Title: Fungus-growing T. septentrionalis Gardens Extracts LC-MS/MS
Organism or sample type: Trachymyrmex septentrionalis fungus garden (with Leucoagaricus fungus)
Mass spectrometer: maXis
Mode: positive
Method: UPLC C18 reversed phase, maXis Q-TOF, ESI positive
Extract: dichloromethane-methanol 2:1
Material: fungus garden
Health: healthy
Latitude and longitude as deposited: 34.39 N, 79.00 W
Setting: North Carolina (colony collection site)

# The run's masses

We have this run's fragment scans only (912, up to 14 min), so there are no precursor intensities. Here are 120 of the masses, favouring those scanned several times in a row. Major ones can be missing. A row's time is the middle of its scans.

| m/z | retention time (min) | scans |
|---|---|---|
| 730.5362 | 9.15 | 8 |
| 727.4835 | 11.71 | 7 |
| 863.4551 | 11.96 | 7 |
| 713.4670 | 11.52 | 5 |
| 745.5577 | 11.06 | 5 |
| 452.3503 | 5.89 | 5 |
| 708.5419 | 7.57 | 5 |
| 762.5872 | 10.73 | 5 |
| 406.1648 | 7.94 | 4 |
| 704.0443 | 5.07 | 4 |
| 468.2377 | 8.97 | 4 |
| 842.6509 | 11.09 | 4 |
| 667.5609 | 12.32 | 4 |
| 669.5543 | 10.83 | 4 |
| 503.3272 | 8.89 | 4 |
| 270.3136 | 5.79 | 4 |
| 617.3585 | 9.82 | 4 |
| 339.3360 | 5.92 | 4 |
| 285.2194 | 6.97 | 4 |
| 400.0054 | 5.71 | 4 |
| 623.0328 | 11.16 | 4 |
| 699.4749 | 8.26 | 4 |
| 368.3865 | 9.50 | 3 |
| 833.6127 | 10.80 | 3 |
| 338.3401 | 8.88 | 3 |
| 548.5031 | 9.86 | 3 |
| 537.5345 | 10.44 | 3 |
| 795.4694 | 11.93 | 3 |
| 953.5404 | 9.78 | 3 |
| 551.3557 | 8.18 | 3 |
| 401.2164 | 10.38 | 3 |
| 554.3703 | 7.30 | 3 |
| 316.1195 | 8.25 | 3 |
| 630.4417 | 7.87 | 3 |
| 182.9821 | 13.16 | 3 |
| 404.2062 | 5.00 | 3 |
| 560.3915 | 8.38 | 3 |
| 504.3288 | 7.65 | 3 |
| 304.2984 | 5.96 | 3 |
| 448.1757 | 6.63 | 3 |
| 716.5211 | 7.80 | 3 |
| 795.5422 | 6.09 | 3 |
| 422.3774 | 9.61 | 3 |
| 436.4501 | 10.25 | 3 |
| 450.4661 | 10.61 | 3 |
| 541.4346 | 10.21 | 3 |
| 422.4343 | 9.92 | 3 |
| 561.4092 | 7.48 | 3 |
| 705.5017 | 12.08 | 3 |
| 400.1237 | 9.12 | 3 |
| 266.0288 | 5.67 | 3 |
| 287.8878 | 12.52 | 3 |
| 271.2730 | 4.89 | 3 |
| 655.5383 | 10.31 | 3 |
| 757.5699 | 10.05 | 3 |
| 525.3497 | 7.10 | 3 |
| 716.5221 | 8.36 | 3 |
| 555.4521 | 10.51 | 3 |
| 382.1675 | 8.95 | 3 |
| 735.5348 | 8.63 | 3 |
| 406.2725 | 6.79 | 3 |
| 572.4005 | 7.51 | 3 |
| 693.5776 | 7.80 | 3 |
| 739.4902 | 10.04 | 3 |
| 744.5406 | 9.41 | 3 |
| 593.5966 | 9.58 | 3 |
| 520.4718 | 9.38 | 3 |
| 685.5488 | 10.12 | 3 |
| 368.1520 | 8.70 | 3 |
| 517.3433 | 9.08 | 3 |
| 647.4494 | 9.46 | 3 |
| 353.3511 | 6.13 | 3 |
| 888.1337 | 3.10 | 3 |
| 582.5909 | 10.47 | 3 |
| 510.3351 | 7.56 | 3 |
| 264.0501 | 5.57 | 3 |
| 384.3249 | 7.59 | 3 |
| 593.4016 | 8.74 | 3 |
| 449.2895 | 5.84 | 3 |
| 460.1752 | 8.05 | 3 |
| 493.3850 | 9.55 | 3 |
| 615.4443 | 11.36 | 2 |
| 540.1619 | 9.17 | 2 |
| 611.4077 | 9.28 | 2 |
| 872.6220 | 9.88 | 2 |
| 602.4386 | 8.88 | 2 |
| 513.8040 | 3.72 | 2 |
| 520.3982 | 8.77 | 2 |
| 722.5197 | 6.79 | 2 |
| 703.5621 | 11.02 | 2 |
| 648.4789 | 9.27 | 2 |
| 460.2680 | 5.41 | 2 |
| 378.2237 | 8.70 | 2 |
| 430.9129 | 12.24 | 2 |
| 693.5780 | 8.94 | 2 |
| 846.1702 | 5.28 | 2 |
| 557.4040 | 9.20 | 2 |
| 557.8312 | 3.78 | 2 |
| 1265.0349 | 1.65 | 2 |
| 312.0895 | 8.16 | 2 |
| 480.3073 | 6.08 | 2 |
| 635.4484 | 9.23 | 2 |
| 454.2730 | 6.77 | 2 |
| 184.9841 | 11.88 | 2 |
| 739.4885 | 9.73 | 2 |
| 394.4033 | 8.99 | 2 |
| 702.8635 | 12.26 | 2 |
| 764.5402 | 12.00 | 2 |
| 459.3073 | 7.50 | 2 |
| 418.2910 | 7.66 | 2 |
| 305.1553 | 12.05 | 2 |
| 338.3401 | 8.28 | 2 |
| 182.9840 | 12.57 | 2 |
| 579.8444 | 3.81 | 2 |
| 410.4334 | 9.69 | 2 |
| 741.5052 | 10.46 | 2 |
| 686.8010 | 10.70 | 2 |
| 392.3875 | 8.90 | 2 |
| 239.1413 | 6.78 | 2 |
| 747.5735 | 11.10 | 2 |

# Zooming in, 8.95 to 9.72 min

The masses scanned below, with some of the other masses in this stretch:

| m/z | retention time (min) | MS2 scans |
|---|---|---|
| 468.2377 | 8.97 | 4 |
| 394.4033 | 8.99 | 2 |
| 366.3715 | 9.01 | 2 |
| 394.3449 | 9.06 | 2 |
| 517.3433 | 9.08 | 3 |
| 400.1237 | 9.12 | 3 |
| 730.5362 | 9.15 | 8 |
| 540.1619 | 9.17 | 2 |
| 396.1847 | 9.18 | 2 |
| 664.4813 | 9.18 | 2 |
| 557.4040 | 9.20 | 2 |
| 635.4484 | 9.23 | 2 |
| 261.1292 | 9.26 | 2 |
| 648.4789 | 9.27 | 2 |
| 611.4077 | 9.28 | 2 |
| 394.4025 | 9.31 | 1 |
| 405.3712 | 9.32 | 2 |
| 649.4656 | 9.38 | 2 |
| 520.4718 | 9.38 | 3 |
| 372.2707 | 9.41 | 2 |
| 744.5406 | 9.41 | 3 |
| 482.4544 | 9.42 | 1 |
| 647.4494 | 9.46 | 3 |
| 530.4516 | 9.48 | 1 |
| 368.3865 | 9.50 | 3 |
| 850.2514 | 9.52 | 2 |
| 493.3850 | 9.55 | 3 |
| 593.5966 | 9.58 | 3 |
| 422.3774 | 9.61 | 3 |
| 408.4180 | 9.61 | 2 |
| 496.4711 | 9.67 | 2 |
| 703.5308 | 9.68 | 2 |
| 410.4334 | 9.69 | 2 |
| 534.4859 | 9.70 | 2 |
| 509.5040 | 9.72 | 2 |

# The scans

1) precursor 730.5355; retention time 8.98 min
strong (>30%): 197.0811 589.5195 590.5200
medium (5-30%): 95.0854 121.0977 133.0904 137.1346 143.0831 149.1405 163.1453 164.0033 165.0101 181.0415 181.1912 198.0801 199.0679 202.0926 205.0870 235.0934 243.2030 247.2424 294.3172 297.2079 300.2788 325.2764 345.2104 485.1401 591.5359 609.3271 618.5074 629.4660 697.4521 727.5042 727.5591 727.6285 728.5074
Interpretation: PE 35:2, C40H76NO8P, [M+H]+; phosphatidylethanolamine by its class-specific fragments.
Peaks:
- 95.0854 C7H11+
- 197.0811 C10H13O4+
- 205.0870 C12H13O3+
- 247.2424 C18H31+
- 294.3172 C20H40N+
- 297.2079 C17H29O4+
- 589.5195 C38H69O4+ loss of C2H8NO4P
- 591.5359 C38H71O4+ loss of C2H6NO4P
- 618.5074 C38H68NO5+

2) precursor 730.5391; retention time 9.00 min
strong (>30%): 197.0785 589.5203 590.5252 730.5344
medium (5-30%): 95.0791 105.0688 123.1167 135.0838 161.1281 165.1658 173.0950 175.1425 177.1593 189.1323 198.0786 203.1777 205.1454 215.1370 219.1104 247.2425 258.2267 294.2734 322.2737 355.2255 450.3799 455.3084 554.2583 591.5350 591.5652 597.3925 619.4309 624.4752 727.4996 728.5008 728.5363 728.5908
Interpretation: Level 3: PE 35:2 | C40H76NO8P | [M+H]+.
Peaks:
- 105.0688 C8H9+
- 123.1167 C9H15+
- 173.0950 C12H13O+
- 205.1454 C13H19NO+•
- 247.2425 C18H31+
- 322.2737 C20H36NO2+
- 589.5203 C38H69O4+ loss of C2H8NO4P
- 590.5252 C34H73NO4P+ loss of C6H4O4
- 591.5350 C38H71O4+ loss of C2H6NO4P
- 619.4309 C33H64O8P+ loss of C7H13N
- 624.4752 C36H67NO5P+ loss of C4H10O3
- 730.5344 precursor

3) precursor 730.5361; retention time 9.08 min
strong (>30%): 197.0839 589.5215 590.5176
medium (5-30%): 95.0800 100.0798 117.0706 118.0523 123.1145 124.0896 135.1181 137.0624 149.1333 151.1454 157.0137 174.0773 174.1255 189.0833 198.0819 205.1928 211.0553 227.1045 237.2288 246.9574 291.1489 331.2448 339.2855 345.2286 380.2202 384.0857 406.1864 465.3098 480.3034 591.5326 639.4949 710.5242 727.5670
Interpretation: phosphatidylethanolamine; PE 35:2; C40H76NO8P; [M+H]+.
Peaks:
- 117.0706 C9H9+
- 135.1181 C10H15+
- 149.1333 C11H17+
- 157.0137 C6H5O5+
- 174.0773 C7H12NO4+
- 197.0839 C13H11NO+•
- 227.1045 C8H20O5P+
- 331.2448 C25H31+
- 589.5215 C38H69O4+ loss of C2H8NO4P
- 590.5176 C37H68NO4+ loss of C3H9O4P
- 591.5326 C38H71O4+ loss of C2H6NO4P
- 639.4949 C34H72O8P+ loss of C6H5N

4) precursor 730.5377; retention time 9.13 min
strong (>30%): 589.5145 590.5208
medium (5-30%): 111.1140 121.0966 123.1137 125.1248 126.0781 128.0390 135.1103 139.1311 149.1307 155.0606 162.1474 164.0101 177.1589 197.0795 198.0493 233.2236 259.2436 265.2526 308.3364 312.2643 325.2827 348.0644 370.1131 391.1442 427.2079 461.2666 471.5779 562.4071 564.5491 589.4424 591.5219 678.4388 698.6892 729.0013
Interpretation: PE 35:2, C40H76NO8P, [M+H]+; phosphatidylethanolamine by its class-specific fragments.
Peaks:
- 164.0101 C4H7NO4P+
- 197.0795 C10H13O4+
- 259.2436 C19H31+
- 265.2526 C18H33O+
- 461.2666 C23H42O7P+

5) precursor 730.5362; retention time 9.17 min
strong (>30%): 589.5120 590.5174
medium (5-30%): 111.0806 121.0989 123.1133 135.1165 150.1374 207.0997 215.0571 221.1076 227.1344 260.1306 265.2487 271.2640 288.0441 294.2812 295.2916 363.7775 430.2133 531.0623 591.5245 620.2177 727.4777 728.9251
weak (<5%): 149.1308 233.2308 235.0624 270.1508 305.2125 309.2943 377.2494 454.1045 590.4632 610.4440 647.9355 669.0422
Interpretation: Ion formula C40H77NO8P+; adduct and structure open.
Peaks:
- 111.0806 C7H11O+
- 135.1165 C10H15+
- 270.1508 C17H20NO2+
- 271.2640 C17H35O2+
- 294.2812 C19H36NO+
- 305.2125 C19H29O3+
- 377.2494 C26H33O2+
- 610.4440 C31H65NO8P+ loss of C9H12

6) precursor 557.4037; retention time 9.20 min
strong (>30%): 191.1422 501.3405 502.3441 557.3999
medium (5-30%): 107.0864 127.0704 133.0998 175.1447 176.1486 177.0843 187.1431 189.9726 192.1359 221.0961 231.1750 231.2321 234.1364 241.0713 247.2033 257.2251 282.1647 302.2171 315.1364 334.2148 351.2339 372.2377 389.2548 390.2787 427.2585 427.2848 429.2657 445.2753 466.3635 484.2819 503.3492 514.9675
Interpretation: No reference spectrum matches. No confident formula. Precursor loses C4H8 to 501.3405. Small ions: 107.0864 C8H11+.

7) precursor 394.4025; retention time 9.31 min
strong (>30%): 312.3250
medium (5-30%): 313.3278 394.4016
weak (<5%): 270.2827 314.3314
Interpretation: C26H52NO+; most likely C26H51NO as [M+H]+. No structure assigned.
Chance of each structure for C26H51NO [M+H]+:
- CCCCCCCCCCCCCCCCCCCC(=O)NC1CCCCC1 (in silico) (17%)
- none of these (83%)
Peaks:
- 312.3250 C20H42NO+ loss of C6H10
- 394.4016 precursor

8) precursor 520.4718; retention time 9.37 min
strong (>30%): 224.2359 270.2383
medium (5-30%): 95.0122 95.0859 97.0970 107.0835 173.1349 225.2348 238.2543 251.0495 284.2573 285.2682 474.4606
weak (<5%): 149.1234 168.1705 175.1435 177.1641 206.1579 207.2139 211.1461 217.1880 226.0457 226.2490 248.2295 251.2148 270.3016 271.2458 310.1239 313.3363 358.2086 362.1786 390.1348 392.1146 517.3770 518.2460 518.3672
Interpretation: C33H62NO3+; most likely C33H61NO3 as [M+H]+. No structure assigned.
Peaks:
- 95.0122 C5H3O2+
- 95.0859 C7H11+
- 224.2359 C15H30N+
- 238.2543 C16H32N+
- 284.2573 C17H34NO2+

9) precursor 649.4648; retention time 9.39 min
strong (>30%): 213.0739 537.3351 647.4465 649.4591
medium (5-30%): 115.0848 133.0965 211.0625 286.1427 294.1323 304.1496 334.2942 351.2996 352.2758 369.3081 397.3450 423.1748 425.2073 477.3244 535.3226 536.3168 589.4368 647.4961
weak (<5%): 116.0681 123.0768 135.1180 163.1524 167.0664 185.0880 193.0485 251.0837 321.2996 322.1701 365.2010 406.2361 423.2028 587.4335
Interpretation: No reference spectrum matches. No confident formula. Small ions: 135.1180 C10H15+, 133.0965 C5H13N2O2+.

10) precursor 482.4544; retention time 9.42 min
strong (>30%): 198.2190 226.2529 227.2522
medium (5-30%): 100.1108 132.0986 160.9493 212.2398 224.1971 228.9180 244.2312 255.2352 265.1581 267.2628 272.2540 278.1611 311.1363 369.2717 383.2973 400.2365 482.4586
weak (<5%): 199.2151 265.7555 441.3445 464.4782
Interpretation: Best ion formula, uncertain: C30H60NO3+. This scan alone may not settle the call. Much of the strong signal is not assigned to this ion.

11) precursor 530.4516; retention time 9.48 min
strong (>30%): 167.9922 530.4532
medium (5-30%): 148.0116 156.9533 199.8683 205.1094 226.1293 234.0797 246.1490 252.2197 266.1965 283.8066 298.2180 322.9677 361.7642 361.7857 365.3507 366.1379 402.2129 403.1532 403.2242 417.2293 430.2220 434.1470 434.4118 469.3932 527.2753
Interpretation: Best ion formula, uncertain: C32H61NNaO3+. Another ion of the same compound would help confirm this. Much of the strong signal is not assigned to this ion.

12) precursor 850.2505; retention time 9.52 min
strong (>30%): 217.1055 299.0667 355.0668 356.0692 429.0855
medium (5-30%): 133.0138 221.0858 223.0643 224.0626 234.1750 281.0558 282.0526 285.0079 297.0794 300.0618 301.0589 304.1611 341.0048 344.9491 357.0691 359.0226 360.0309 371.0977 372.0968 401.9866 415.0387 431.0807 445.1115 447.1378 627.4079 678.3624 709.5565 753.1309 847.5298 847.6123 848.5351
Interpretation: Likely siloxane background ion.

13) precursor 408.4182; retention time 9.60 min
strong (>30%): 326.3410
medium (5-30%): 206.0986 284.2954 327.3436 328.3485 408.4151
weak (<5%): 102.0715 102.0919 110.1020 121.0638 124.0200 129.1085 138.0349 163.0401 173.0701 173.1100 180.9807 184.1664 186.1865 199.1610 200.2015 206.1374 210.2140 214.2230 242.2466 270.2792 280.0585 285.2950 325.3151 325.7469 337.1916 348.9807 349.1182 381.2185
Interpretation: C27H54NO+; most likely C27H53NO as [M+H]+. No structure assigned.
Peaks:
- 102.0919 C5H12NO+
- 284.2954 C18H38NO+ loss of C9H16
- 326.3410 C21H44NO+ loss of C6H10

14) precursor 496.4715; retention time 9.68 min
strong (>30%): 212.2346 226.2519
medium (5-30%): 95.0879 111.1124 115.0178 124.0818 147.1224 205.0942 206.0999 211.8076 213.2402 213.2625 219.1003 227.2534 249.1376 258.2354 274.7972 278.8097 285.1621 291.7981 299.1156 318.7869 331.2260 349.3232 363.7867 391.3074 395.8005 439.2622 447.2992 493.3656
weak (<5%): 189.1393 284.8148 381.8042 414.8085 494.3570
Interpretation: Best ion formula, uncertain: C31H62NO3+. Much of the strong signal is not assigned to this ion.

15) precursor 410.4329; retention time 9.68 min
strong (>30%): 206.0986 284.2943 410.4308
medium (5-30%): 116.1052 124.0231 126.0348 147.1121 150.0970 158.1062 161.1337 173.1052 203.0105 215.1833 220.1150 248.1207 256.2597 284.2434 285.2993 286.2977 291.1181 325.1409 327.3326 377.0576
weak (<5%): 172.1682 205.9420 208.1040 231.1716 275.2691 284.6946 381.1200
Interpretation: C27H56NO+; most likely C27H55NO as [M+H]+. No structure assigned.

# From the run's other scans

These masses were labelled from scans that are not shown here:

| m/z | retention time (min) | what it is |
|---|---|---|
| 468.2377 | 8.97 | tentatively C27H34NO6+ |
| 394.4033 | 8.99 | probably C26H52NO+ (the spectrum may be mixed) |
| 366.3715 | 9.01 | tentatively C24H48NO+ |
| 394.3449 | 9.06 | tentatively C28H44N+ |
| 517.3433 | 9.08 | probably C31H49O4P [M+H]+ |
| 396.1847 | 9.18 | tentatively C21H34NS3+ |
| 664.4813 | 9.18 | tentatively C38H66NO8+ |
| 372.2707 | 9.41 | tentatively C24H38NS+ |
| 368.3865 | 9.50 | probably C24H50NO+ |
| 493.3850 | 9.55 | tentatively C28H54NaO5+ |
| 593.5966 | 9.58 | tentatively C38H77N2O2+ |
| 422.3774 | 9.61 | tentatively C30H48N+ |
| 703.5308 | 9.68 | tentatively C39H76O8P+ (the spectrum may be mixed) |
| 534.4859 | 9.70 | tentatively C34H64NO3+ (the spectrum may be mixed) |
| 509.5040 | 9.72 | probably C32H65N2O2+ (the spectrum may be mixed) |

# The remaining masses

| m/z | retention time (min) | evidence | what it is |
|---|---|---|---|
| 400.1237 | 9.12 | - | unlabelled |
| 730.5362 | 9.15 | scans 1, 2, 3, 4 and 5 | PE 35:2, C40H76NO8P [M+H]+ |
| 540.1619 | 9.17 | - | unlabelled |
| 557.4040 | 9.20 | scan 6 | unlabelled |
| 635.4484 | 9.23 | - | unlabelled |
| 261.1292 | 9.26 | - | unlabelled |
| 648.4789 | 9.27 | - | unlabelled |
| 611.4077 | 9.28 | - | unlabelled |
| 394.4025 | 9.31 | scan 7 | probably C26H51NO [M+H]+ |
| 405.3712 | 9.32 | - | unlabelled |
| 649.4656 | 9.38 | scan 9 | unlabelled |
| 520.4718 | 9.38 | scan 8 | probably C33H61NO3 [M+H]+ |
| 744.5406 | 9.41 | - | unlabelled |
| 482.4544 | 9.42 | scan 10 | tentatively C30H60NO3+ (the spectrum may be mixed) |
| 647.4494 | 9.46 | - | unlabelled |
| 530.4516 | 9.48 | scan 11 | tentatively C32H61NNaO3+ (the spectrum may be mixed) |
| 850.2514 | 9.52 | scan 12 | probably a siloxane background ion |
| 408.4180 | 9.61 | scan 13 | probably C27H53NO [M+H]+ |
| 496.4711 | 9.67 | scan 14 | tentatively C31H62NO3+ (the spectrum may be mixed) |
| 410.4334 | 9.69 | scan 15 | probably C27H55NO [M+H]+ |